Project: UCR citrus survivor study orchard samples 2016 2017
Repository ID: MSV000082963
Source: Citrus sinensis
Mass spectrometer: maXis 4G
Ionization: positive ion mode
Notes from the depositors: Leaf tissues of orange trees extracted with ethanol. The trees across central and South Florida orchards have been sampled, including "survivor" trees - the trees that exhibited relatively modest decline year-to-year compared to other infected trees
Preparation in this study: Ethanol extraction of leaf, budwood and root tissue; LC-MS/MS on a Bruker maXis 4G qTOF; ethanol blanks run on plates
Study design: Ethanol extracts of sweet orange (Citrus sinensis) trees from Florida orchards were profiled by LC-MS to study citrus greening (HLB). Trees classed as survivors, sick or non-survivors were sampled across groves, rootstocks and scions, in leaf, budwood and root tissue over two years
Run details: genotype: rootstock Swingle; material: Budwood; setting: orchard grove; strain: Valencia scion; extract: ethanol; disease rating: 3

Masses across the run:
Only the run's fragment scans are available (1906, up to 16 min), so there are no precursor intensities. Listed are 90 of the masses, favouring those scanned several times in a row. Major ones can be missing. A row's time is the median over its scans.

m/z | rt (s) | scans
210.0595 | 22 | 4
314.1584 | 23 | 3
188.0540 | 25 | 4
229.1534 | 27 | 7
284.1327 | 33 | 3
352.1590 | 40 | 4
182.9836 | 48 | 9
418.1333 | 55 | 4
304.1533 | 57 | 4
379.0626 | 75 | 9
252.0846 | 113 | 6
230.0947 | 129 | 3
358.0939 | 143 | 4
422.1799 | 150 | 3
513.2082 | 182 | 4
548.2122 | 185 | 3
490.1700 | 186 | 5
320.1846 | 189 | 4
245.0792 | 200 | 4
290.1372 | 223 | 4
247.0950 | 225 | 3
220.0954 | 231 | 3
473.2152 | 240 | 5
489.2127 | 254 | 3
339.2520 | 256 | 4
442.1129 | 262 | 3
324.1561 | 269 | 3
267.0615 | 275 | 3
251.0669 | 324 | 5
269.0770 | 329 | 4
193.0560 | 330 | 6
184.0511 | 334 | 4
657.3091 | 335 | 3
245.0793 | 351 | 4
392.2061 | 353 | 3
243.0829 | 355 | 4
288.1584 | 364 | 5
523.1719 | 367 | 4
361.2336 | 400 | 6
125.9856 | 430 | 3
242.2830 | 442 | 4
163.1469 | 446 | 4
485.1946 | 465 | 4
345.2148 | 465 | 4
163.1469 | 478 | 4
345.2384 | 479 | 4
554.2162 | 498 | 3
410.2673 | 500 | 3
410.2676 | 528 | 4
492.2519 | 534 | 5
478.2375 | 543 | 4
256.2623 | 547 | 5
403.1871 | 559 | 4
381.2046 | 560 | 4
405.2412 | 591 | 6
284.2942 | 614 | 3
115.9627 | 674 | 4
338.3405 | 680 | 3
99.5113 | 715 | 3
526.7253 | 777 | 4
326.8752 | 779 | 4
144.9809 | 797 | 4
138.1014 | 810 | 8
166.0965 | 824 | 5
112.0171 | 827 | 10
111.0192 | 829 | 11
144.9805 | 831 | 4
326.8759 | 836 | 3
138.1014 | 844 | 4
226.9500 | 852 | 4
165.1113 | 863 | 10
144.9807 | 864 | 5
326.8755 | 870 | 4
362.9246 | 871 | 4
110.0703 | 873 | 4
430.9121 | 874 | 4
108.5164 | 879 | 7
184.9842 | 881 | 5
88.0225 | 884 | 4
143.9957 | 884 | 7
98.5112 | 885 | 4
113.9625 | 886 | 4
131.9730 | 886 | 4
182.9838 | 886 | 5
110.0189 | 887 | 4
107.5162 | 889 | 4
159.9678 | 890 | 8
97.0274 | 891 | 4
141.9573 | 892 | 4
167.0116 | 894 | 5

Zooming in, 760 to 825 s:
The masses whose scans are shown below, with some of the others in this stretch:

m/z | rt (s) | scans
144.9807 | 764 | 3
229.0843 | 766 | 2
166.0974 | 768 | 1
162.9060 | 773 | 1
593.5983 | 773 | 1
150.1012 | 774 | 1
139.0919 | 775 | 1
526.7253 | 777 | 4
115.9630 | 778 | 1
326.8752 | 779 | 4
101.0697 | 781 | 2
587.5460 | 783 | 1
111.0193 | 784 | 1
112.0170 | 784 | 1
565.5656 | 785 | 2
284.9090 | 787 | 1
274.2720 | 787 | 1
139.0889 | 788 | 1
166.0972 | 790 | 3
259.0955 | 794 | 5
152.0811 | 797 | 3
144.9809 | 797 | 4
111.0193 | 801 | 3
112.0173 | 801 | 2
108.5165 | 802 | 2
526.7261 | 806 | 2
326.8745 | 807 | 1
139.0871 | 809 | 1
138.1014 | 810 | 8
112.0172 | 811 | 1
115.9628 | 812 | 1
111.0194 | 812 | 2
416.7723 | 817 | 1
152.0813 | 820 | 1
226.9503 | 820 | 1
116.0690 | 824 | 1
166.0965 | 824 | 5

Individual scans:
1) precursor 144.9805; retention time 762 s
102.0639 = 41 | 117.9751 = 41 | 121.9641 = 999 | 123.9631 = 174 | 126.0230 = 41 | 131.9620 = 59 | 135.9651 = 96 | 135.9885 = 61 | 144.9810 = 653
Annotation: Likely inorganic or metal-containing ion. Estimated probability 0.80.

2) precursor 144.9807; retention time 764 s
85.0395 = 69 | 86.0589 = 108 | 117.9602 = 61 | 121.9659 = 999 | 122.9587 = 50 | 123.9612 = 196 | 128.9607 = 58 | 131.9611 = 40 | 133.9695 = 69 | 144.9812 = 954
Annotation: Likely inorganic or metal-containing ion. Estimated probability 0.80.

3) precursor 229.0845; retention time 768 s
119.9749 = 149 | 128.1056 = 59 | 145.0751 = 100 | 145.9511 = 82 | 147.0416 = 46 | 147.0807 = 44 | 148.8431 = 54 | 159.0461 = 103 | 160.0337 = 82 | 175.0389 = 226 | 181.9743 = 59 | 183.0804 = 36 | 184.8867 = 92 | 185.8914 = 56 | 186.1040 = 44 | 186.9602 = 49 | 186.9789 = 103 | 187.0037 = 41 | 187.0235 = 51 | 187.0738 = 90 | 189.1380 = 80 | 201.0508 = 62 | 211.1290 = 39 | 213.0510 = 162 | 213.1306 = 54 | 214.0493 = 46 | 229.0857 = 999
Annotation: Ion formula probably C14H13O3+.

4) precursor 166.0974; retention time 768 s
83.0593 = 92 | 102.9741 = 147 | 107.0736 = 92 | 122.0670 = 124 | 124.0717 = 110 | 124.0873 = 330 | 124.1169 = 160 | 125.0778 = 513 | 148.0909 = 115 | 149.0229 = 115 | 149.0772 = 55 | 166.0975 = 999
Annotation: Ion formula C8H12N3O+; adduct and structure open. This scan alone may not settle the call.

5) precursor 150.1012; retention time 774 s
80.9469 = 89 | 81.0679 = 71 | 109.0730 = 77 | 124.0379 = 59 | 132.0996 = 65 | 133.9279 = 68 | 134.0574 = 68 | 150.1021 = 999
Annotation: Ion formula probably C8H12N3+. This scan alone may not settle the call.

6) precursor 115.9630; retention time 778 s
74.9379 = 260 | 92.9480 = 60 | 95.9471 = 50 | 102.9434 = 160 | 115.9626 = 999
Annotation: Likely inorganic or metal-containing ion. This scan alone may not settle the call. Estimated probability 0.75.

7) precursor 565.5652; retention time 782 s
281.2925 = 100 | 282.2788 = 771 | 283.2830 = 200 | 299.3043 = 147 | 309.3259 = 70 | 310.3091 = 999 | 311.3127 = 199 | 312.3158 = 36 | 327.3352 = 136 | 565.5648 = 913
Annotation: Likely N-[2-(hexadecanoylamino)ethyl]octadecanamide, CCCCCCCCCCCCCCCCCC(=O)NCCNC(=O)CCCCCCCCCCCCCCC or a close isomer (C36H72N2O2, [M+H]+). Estimated probability 0.72.
Assigned peaks: 565.5648: precursor; 327.3352: C20H43N2O+; 310.3091: C20H40NO+; 309.3259: C20H41N2+; 299.3043: C18H39N2O+; 282.2788: C18H36NO+; 281.2925: C18H37N2+

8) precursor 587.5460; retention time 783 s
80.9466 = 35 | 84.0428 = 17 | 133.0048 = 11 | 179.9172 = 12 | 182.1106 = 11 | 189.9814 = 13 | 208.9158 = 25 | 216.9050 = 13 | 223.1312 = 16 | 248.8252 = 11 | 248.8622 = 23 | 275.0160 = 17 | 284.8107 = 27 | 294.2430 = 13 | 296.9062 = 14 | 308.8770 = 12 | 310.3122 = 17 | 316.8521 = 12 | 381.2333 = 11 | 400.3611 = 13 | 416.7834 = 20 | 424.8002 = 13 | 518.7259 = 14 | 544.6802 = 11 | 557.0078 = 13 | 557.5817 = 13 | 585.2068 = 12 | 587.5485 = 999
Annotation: Appears at about the same time as scan 7, and the two masses fit one molecule, C36H72N2O2, as [M+H]+ there and [M+Na]+ here. That would make the ion C36H72N2NaO2+.

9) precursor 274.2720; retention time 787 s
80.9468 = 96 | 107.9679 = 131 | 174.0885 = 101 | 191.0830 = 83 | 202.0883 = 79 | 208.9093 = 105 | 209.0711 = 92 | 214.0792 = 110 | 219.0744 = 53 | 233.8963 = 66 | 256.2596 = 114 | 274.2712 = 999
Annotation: Ion formula probably C16H36NO2+. This scan alone may not settle the call.

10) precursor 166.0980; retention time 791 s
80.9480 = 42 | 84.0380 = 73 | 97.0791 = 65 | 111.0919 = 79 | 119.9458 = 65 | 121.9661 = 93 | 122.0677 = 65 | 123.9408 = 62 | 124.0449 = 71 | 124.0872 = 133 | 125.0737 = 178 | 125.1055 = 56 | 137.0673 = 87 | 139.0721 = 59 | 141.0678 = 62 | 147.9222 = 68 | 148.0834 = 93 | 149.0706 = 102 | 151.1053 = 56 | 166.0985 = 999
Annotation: Losses from the precursor: NH3 to 149.0706, C2H2O to 124.0872. By mass alone: 111.0919 C6H11N2+.

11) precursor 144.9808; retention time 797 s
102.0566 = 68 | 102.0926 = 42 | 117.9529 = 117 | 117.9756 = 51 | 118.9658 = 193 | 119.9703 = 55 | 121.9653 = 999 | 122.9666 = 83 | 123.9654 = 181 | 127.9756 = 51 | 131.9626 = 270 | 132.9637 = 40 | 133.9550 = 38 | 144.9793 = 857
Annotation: Likely inorganic or metal-containing ion. Estimated probability 0.80.

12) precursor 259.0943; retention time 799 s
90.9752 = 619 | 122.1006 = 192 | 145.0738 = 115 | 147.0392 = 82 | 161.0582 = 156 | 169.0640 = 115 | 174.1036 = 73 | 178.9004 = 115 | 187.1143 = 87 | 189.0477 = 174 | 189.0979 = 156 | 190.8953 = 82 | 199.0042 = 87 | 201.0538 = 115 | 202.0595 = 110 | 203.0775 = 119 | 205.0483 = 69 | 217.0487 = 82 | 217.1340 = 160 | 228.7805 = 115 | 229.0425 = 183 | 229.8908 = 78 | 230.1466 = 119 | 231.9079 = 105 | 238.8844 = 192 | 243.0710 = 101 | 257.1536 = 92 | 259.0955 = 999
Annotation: Ion formula probably C15H15O4+. This scan alone may not settle the call. Much of the strong signal is not assigned to this ion.

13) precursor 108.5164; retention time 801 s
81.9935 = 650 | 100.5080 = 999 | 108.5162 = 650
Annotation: Likely inorganic or metal-containing ion. This scan alone may not settle the call. Estimated probability 0.71.

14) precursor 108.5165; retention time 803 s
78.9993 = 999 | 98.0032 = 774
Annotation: Likely inorganic or metal-containing ion. This scan alone may not settle the call. Estimated probability 0.72.

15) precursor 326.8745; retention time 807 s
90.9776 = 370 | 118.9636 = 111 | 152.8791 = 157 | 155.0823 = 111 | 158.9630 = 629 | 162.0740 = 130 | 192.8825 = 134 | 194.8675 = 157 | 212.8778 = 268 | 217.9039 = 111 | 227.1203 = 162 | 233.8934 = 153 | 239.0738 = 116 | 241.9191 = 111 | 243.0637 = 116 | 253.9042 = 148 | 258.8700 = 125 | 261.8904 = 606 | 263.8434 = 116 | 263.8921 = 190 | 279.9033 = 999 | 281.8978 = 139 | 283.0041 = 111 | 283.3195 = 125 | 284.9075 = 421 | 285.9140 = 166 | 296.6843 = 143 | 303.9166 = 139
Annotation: Likely inorganic or metal-containing ion. This scan alone may not settle the call. Estimated probability 0.69.

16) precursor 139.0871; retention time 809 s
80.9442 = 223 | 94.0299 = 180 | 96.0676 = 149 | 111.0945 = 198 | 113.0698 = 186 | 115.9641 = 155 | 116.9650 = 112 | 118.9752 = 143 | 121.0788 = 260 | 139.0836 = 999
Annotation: Ion formula probably C7H11N2O+. This scan alone may not settle the call.

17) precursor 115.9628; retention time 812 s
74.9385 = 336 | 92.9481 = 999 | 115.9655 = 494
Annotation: Likely inorganic or metal-containing ion. This scan alone may not settle the call. Estimated probability 0.78.

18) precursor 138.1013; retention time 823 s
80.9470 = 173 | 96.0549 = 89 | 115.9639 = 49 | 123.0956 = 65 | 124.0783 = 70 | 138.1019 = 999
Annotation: Ion formula probably C7H12N3+. This scan alone may not settle the call.

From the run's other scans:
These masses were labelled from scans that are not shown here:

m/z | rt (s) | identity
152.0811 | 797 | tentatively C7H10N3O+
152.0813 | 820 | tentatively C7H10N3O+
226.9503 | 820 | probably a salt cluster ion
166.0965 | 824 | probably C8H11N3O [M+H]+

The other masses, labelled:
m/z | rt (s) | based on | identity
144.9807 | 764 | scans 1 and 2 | probably an inorganic or metal-containing ion
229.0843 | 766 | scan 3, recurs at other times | tentatively C14H13O3+ (perhaps background, or a peak's tail)
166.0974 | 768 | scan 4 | probably C8H12N3O+
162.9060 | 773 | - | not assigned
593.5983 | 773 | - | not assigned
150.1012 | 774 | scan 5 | tentatively C8H12N3+
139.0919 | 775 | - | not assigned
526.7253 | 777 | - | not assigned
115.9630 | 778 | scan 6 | probably an inorganic or metal-containing ion
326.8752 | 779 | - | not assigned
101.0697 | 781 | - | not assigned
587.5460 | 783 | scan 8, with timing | probably [M+Na]+ of the molecule that gives 565.5656 (likely N-[2-(hexadecanoylamino)ethyl]octadecanamide or an isomer), usually a lab contaminant
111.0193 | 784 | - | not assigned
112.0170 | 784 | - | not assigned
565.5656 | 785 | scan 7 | likely N-[2-(hexadecanoylamino)ethyl]octadecanamide or an isomer, C36H72N2O2 [M+H]+, usually a lab contaminant
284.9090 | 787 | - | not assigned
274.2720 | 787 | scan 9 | tentatively C16H36NO2+
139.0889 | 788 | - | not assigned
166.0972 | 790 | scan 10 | not assigned
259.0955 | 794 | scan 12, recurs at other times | tentatively C15H15O4+ (the spectrum may be mixed) (perhaps background, or a peak's tail)
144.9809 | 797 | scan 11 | probably an inorganic or metal-containing ion
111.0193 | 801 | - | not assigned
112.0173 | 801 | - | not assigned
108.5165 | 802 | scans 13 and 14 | probably an inorganic or metal-containing ion
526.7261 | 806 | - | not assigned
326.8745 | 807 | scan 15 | probably an inorganic or metal-containing ion
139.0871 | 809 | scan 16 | tentatively C7H11N2O+
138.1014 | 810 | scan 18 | tentatively C7H12N3+
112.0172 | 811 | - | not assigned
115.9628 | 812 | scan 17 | probably an inorganic or metal-containing ion
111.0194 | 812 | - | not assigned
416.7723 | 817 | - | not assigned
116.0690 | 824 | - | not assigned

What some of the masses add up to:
- At 785 s, 2 masses probably come from one molecule, likely N-[2-(hexadecanoylamino)ethyl]octadecanamide or an isomer (C36H72N2O2), usually a lab contaminant: 565.5656 [M+H]+ and 587.5460 [M+Na]+.